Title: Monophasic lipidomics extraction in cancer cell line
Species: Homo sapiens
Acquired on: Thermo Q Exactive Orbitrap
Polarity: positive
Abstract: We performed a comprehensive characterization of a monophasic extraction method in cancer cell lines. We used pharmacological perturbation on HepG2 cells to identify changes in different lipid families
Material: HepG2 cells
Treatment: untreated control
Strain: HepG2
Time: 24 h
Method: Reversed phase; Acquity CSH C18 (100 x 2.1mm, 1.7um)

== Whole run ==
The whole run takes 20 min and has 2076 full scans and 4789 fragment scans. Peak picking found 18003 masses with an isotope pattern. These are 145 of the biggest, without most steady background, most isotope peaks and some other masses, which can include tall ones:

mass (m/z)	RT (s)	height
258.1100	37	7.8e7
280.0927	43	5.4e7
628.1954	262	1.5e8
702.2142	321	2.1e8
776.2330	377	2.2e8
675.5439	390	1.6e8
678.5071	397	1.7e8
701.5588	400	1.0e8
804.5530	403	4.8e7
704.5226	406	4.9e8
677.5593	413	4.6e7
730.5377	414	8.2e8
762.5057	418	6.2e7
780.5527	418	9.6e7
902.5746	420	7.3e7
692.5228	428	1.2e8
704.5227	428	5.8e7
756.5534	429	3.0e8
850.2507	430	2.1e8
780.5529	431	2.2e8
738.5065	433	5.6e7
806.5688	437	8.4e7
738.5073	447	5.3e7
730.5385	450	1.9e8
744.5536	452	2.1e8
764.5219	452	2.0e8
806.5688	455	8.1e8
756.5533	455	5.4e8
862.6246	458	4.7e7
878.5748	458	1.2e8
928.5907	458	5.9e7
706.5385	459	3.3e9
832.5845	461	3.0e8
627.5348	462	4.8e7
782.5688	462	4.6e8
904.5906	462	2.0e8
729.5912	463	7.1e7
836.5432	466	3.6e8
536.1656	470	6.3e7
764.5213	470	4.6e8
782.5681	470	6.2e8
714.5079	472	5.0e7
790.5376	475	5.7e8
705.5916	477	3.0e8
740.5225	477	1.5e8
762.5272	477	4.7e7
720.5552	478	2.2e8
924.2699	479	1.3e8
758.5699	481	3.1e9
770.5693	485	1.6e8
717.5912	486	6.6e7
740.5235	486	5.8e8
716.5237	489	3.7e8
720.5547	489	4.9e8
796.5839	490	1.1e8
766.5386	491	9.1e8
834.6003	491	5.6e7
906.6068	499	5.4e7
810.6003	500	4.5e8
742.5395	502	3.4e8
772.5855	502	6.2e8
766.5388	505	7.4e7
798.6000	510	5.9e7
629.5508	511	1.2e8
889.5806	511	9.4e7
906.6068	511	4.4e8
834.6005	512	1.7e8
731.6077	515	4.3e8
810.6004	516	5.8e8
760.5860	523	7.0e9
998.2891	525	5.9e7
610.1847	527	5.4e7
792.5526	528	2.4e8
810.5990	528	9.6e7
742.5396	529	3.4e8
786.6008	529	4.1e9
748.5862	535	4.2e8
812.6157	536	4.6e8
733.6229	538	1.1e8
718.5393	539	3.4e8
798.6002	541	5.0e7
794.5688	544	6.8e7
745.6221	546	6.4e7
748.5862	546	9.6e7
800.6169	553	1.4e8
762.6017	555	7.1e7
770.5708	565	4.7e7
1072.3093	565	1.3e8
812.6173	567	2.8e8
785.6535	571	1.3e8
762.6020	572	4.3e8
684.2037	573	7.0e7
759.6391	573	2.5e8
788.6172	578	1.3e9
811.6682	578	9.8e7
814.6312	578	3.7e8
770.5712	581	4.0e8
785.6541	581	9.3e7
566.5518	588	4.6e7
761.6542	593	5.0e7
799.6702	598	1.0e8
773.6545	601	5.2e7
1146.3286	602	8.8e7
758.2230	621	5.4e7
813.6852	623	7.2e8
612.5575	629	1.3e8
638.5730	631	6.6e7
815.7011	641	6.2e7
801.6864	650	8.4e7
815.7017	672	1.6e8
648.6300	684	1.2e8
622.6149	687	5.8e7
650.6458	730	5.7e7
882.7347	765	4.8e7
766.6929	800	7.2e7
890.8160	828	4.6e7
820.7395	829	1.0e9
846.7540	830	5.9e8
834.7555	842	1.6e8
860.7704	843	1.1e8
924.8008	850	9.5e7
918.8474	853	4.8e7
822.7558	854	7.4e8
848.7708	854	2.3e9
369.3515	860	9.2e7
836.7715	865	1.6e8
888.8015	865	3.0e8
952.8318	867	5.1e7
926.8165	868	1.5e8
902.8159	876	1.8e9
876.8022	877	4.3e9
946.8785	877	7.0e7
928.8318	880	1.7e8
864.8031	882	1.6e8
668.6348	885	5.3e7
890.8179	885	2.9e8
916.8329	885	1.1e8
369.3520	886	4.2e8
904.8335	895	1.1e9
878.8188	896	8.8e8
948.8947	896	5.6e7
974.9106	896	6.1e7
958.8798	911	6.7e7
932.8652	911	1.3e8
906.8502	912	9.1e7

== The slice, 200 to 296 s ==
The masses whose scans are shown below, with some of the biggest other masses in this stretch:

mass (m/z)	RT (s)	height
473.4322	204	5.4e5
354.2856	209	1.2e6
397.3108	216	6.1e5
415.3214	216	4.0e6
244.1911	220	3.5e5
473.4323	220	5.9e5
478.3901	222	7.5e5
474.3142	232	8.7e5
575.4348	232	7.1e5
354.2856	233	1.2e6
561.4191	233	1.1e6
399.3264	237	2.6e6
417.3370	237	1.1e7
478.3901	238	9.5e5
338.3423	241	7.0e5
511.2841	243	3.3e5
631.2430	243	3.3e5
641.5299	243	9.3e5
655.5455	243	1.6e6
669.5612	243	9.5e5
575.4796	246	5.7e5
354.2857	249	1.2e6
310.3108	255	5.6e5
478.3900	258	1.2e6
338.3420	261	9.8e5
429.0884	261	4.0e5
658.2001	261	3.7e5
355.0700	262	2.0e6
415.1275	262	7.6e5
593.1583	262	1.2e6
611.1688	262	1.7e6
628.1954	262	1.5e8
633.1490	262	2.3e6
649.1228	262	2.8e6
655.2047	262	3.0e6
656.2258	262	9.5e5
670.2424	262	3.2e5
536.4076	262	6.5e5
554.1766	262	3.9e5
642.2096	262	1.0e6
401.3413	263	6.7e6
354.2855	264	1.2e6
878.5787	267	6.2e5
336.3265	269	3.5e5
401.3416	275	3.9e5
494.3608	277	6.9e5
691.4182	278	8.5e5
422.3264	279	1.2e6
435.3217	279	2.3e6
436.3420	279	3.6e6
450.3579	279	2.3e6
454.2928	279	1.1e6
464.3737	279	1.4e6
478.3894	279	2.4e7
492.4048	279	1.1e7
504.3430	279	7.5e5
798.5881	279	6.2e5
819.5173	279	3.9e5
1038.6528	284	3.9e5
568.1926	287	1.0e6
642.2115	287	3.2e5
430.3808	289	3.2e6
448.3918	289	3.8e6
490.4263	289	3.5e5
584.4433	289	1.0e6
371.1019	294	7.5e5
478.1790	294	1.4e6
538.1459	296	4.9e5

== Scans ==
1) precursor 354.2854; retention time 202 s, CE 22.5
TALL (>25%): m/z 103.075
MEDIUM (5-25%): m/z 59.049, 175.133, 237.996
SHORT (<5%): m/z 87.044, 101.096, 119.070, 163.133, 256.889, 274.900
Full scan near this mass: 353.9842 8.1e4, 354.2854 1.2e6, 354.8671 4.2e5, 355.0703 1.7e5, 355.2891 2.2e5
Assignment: Likely formula C17H36O6 ([M+NH4]+, ion C17H40NO6+). Likely class: Organooxygen compounds.
Peaks:
  59.049 C3H7O+
  103.075 C5H11O2+
  163.133 C8H19O3+ loss of C9H21NO3
  175.133 C9H19O3+
Chance of each structure for C17H36O6 [M+NH4]+:
  CCCCOCCOCCOCOCCOCCOCCCC 0.28
  other 0.72

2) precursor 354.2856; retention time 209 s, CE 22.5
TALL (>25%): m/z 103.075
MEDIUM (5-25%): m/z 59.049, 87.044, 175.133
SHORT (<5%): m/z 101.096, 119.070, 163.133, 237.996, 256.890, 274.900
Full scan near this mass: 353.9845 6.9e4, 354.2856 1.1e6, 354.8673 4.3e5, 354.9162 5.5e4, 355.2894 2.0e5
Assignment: Likely formula C17H36O6 ([M+NH4]+, ion C17H40NO6+).
Peaks:
  59.049 C3H7O+
  87.044 C4H7O2+
  103.075 C5H11O2+
  119.070 C5H11O3+
  163.133 C8H19O3+ loss of C9H21NO3
  175.133 C9H19O3+
Chance of each structure for C17H36O6 [M+NH4]+:
  CCCCOCCOCCOCOCCOCCOCCCC 0.28
  other 0.72

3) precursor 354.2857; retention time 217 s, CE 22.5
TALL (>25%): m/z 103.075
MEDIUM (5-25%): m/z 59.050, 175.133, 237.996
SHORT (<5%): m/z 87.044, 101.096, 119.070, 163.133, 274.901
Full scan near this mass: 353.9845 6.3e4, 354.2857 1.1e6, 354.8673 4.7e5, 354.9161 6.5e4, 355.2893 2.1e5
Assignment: Likely formula C17H36O6 ([M+NH4]+, ion C17H40NO6+).
Peaks:
  59.050 C3H7O+
  87.044 C4H7O2+
  103.075 C5H11O2+
  119.070 C5H11O3+
  163.133 C8H19O3+ loss of C9H21NO3
  175.133 C9H19O3+
Chance of each structure for C17H36O6 [M+NH4]+:
  CCCCOCCOCCOCOCCOCCOCCCC 0.28
  other 0.72

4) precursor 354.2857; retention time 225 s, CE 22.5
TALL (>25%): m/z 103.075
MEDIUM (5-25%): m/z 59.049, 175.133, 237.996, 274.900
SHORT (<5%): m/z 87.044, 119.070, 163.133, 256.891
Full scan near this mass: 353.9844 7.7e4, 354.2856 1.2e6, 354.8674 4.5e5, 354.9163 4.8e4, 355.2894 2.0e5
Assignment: Likely formula C17H36O6 ([M+NH4]+, ion C17H40NO6+). Likely class: Organooxygen compounds.
Peaks:
  59.049 C3H7O+
  87.044 C4H7O2+
  103.075 C5H11O2+
  119.070 C5H11O3+
  175.133 C9H19O3+
Chance of each structure for C17H36O6 [M+NH4]+:
  CCCCOCCOCCOCOCCOCCOCCCC 0.28
  other 0.72

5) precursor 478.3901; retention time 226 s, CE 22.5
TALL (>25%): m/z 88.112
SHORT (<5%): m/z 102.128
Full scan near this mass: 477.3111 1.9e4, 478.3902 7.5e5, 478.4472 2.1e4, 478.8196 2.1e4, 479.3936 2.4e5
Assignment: Composition C29H52NO4+; not identified further.
Peaks:
  88.112 C5H14N+

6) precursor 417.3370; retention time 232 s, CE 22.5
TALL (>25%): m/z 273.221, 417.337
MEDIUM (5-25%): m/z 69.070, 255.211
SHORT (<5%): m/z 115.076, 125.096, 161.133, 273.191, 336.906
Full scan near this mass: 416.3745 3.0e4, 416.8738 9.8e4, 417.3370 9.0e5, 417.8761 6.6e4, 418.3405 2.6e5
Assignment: Formula C27H44O3, ion [M+H]+. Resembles Tigogenin (CC1CCC2(OC1)OC1CC3C4CCC5CC(O)CCC5(C)C4CCC3(C)C1C2C) but not peak for peak; possibly an isomer.
Peaks:
  69.070 C5H9+
  115.076 C6H11O2+
  125.096 C8H13O+
  161.133 C12H17+
  255.211 C19H27+ loss of C8H18O3
  273.221 C19H29O+ loss of C8H16O2
  417.337 precursor

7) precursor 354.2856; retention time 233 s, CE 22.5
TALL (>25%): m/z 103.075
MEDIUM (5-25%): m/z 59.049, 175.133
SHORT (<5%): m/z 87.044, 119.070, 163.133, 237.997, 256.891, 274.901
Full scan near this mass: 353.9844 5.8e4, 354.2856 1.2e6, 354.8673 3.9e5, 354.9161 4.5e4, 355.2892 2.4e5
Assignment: Likely formula C17H36O6 ([M+NH4]+, ion C17H40NO6+). Likely class: Organooxygen compounds.
Peaks:
  59.049 C3H7O+
  103.075 C5H11O2+
  119.070 C5H11O3+
  175.133 C9H19O3+
Chance of each structure for C17H36O6 [M+NH4]+:
  CCCCOCCOCCOCOCCOCCOCCCC 0.28
  other 0.72

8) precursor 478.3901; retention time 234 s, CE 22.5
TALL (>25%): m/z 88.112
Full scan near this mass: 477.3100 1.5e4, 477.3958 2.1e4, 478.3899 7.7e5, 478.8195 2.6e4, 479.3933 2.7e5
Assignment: Composition C29H52NO4+; not identified further.
Peaks:
  88.112 C5H14N+

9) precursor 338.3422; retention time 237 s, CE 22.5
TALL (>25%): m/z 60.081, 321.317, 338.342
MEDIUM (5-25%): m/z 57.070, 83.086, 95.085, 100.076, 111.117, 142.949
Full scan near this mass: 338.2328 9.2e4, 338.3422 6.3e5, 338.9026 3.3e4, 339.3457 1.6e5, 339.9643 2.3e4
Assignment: Composition C22H44NO+; not identified further.
Peaks:
  57.070 C4H9+
  60.081 C3H10N+
  83.086 C6H11+
  95.085 C7H11+
  100.076 C5H10NO+
  111.117 C8H15+
  321.317 C22H41O+ loss of NH3
  338.342 precursor

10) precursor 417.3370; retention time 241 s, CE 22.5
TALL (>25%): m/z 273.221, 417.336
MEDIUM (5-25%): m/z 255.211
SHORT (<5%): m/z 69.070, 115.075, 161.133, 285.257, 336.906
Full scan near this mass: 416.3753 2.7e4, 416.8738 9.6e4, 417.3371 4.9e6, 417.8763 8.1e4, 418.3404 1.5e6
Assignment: Level 2: Tigogenin | C27H44O3 | [M+H]+ | CC1CCC2(OC1)OC1CC3C4CCC5CC(O)CCC5(C)C4CCC3(C)C1C2C Regioisomers cannot be ruled out by MS2. Belongs to Prenol lipids.
Peaks:
  69.070 C5H9+
  115.075 C6H11O2+
  161.133 C12H17+
  255.211 C19H27+ loss of C8H18O3
  273.221 C19H29O+ loss of C8H16O2
  285.257 C21H33+ loss of C6H12O3
  417.336 precursor

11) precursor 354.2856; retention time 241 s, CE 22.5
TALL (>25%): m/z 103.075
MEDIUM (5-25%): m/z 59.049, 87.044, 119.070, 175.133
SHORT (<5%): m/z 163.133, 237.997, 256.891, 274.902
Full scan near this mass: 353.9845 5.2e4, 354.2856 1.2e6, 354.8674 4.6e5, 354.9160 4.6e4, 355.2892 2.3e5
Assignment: Likely formula C17H36O6 ([M+NH4]+, ion C17H40NO6+). Likely class: Organooxygen compounds.
Peaks:
  59.049 C3H7O+
  87.044 C4H7O2+
  103.075 C5H11O2+
  119.070 C5H11O3+
  163.133 C8H19O3+ loss of C9H21NO3
  175.133 C9H19O3+
Chance of each structure for C17H36O6 [M+NH4]+:
  CCCCOCCOCCOCOCCOCCOCCCC 0.28
  other 0.72

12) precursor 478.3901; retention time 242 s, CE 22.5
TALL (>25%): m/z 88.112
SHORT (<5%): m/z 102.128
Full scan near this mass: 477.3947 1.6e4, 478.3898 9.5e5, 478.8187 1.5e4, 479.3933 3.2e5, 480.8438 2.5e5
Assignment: Composition C29H52NO4+; not identified further.
Peaks:
  88.112 C5H14N+

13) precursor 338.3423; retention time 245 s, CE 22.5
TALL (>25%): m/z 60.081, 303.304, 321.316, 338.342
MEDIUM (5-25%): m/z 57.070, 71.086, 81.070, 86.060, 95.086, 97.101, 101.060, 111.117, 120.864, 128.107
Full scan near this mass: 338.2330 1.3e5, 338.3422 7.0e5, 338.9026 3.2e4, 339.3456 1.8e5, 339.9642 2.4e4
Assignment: Likely formula C22H43NO ([M+H]+, ion C22H44NO+).
Peaks:
  57.070 C4H9+
  60.081 C3H10N+
  71.086 C5H11+
  81.070 C6H9+
  86.060 C4H8NO+
  95.086 C7H11+
  97.101 C7H13+
  111.117 C8H15+
  128.107 C7H14NO+
  303.304 C22H39+ loss of H2O + NH3
  321.316 C22H41O+ loss of NH3
  338.342 precursor

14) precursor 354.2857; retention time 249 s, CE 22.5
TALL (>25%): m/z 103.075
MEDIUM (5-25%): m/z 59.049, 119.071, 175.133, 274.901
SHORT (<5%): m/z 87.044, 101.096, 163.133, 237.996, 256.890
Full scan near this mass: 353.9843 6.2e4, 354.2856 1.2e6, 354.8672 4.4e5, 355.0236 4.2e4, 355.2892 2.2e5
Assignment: Likely formula C17H36O6 ([M+NH4]+, ion C17H40NO6+). Likely class: Organooxygen compounds.
Peaks:
  59.049 C3H7O+
  87.044 C4H7O2+
  103.075 C5H11O2+
  119.071 C5H11O3+
  163.133 C8H19O3+ loss of C9H21NO3
  175.133 C9H19O3+
Chance of each structure for C17H36O6 [M+NH4]+:
  CCCCOCCOCCOCOCCOCCOCCCC 0.28
  other 0.72

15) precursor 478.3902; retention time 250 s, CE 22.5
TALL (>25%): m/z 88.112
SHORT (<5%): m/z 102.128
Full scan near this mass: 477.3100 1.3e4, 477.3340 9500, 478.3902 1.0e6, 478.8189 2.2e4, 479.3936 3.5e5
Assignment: Composition C29H52NO4+; not identified further.
Peaks:
  88.112 C5H14N+
  102.128 C6H16N+

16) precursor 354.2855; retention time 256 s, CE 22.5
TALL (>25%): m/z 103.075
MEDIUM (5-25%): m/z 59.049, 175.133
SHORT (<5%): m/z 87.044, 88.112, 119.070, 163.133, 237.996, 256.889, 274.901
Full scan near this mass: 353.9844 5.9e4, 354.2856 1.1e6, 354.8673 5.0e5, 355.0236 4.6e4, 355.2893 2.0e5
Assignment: Likely formula C17H36O6 ([M+NH4]+, ion C17H40NO6+).
Peaks:
  59.049 C3H7O+
  87.044 C4H7O2+
  103.075 C5H11O2+
  119.070 C5H11O3+
  175.133 C9H19O3+
Chance of each structure for C17H36O6 [M+NH4]+:
  CCCCOCCOCCOCOCCOCCOCCCC 0.28
  other 0.72

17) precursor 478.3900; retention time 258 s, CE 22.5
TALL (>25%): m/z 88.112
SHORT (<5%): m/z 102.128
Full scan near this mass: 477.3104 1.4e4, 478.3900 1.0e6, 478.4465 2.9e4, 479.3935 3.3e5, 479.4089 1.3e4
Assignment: Composition C29H52NO4+; not identified further.
Peaks:
  88.112 C5H14N+

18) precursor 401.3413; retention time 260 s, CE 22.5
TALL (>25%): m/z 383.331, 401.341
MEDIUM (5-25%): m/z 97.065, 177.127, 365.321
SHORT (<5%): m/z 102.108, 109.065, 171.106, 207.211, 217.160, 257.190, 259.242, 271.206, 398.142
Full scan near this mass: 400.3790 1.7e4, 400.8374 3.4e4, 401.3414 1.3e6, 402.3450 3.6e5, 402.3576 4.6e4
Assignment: Composition C27H45O2+; not identified further.
Peaks:
  97.065 C6H9O+
  109.065 C7H9O+
  177.127 C12H17O+
  207.211 C15H27+ loss of C12H18O2
  217.160 C15H21O+ loss of C12H24O
  257.190 C18H25O+ loss of C9H20O
  259.242 C19H31+ loss of C8H14O2
  271.206 C19H27O+ loss of C8H18O
  365.321 C27H41+ loss of 2 H2O
  383.331 C27H43O+ loss of H2O
  401.341 precursor

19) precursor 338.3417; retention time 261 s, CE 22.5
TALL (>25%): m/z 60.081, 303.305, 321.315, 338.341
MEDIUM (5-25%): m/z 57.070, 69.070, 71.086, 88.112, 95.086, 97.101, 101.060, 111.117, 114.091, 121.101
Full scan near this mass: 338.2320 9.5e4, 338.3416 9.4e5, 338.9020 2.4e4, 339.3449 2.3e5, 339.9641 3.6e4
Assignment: Likely formula C22H43NO ([M+H]+, ion C22H44NO+).
Peaks:
  57.070 C4H9+
  60.081 C3H10N+
  69.070 C5H9+
  71.086 C5H11+
  88.112 C5H14N+
  95.086 C7H11+
  97.101 C7H13+
  111.117 C8H15+
  114.091 C6H12NO+
  121.101 C9H13+
  303.305 C22H39+ loss of H2O + NH3
  321.315 C22H41O+ loss of NH3
  338.341 precursor

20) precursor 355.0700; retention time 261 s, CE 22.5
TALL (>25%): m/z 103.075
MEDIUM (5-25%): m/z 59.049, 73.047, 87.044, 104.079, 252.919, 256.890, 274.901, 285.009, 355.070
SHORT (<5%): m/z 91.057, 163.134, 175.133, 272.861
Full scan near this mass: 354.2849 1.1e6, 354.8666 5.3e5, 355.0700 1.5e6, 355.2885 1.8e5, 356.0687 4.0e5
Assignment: Low-mass fragments fit 87.044 C4H7O2+, 59.049 C3H7O+.

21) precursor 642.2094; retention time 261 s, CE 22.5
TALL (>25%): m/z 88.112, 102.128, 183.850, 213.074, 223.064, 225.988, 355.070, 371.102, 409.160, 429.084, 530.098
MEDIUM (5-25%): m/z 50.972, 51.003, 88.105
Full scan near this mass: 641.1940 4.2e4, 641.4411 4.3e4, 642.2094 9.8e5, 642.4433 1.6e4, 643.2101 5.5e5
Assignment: Low-mass fragments fit 102.128 C6H16N+, 88.112 C5H14N+.

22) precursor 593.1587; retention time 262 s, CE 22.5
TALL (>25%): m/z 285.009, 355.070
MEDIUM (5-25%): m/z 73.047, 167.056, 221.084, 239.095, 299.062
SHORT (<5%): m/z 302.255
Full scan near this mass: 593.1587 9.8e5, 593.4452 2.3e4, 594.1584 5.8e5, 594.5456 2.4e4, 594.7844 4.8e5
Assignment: Likely siloxane background ion.

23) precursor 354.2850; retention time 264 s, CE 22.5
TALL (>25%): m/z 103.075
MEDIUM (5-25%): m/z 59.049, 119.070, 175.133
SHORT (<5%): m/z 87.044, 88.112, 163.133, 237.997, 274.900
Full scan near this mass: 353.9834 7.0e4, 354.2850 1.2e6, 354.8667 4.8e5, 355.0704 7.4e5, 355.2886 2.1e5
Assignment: Likely formula C17H36O6 ([M+NH4]+, ion C17H40NO6+). Likely class: Organooxygen compounds.
Peaks:
  59.049 C3H7O+
  87.044 C4H7O2+
  103.075 C5H11O2+
  119.070 C5H11O3+
  175.133 C9H19O3+
Chance of each structure for C17H36O6 [M+NH4]+:
  CCCCOCCOCCOCOCCOCCOCCCC 0.28
  other 0.72

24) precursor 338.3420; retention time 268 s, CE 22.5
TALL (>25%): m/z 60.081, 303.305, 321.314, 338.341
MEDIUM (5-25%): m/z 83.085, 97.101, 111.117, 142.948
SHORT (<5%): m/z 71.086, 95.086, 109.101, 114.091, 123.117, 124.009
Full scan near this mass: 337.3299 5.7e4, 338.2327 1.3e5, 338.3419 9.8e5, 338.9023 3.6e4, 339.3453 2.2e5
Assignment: Likely formula C22H43NO ([M+H]+, ion C22H44NO+).
Peaks:
  60.081 C3H10N+
  71.086 C5H11+
  83.085 C6H11+
  95.086 C7H11+
  97.101 C7H13+
  109.101 C8H13+
  111.117 C8H15+
  114.091 C6H12NO+
  123.117 C9H15+
  303.305 C22H39+ loss of H2O + NH3
  321.314 C22H41O+ loss of NH3
  338.341 precursor

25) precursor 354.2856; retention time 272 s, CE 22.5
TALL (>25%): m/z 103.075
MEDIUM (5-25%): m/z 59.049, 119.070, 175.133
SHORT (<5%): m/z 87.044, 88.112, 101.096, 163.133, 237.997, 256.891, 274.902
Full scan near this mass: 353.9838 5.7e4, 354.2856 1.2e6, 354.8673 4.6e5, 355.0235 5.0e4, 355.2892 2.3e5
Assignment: Likely formula C17H36O6 ([M+NH4]+, ion C17H40NO6+).
Peaks:
  59.049 C3H7O+
  87.044 C4H7O2+
  103.075 C5H11O2+
  119.070 C5H11O3+
  175.133 C9H19O3+
Chance of each structure for C17H36O6 [M+NH4]+:
  CCCCOCCOCCOCOCCOCCOCCCC 0.28
  other 0.72

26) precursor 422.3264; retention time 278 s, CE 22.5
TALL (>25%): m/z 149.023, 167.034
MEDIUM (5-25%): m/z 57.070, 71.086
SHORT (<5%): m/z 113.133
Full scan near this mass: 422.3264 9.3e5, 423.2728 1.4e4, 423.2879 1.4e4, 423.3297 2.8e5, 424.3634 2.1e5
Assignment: Likely formula C25H40O4 ([M+NH4]+, ion C25H44NO4+).
Peaks:
  57.070 C4H9+
  71.086 C5H11+
  149.023 C8H5O3+
  167.034 C8H7O4+

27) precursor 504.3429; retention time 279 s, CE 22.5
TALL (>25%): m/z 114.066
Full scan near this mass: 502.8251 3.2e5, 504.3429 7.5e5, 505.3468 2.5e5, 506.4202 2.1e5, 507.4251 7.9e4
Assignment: Ranked ion formulas (unconfirmed): C28H46N3O5+, score 0.11.

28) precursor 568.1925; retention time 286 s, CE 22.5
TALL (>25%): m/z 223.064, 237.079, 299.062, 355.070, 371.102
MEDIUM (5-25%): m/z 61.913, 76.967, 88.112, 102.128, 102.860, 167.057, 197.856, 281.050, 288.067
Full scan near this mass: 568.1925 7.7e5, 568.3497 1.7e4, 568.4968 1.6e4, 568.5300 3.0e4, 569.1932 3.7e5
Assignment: Low-mass fragments fit 102.128 C6H16N+, 88.112 C5H14N+.

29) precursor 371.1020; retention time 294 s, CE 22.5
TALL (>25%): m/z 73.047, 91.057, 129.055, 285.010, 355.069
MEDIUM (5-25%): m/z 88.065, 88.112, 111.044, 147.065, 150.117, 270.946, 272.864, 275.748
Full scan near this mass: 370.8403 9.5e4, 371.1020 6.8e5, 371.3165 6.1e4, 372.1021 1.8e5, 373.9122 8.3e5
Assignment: Likely siloxane background ion.

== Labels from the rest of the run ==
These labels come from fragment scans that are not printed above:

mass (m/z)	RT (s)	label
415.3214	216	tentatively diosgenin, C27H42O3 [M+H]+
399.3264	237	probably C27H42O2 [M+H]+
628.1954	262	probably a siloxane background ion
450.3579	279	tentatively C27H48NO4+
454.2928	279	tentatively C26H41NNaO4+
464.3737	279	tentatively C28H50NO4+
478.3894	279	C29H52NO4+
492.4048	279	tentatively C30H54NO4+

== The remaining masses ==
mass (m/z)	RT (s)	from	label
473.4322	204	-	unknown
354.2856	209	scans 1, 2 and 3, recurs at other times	probably C17H36O6 [M+NH4]+ (perhaps background, or a peak's tail)
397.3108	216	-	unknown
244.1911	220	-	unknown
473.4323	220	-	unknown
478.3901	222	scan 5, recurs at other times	C29H52NO4+ (perhaps background, or a peak's tail)
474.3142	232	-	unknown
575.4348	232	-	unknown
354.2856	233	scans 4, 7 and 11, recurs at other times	probably C17H36O6 [M+NH4]+ (perhaps background, or a peak's tail)
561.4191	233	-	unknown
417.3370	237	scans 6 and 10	putatively Tigogenin, C27H44O3 [M+H]+
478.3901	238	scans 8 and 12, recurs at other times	C29H52NO4+ (perhaps background, or a peak's tail)
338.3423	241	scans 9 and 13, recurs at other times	probably C22H43NO [M+H]+ (perhaps background, or a peak's tail)
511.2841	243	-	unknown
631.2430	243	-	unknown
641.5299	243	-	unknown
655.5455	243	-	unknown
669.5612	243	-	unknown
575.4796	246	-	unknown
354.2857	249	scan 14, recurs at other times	probably C17H36O6 [M+NH4]+ (perhaps background, or a peak's tail)
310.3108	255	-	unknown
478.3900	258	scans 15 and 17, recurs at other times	C29H52NO4+ (perhaps background, or a peak's tail)
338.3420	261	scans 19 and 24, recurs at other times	probably C22H43NO [M+H]+ (perhaps background, or a peak's tail)
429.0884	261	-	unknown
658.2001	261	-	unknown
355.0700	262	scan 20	unknown
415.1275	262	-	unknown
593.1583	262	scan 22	probably a siloxane background ion
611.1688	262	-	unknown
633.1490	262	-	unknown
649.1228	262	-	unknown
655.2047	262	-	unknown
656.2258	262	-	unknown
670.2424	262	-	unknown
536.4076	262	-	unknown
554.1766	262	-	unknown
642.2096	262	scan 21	unknown
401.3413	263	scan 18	C27H45O2+
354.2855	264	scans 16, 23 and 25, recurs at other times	probably C17H36O6 [M+NH4]+ (perhaps background, or a peak's tail)
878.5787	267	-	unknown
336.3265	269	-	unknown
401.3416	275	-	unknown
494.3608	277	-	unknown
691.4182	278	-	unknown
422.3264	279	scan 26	probably C25H40O4 [M+NH4]+
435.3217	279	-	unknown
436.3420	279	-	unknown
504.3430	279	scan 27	unknown
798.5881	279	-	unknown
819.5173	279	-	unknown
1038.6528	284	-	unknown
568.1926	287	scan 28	unknown
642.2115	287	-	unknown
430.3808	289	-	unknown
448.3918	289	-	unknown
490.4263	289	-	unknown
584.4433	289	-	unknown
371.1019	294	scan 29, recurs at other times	probably a siloxane background ion (perhaps background, or a peak's tail)
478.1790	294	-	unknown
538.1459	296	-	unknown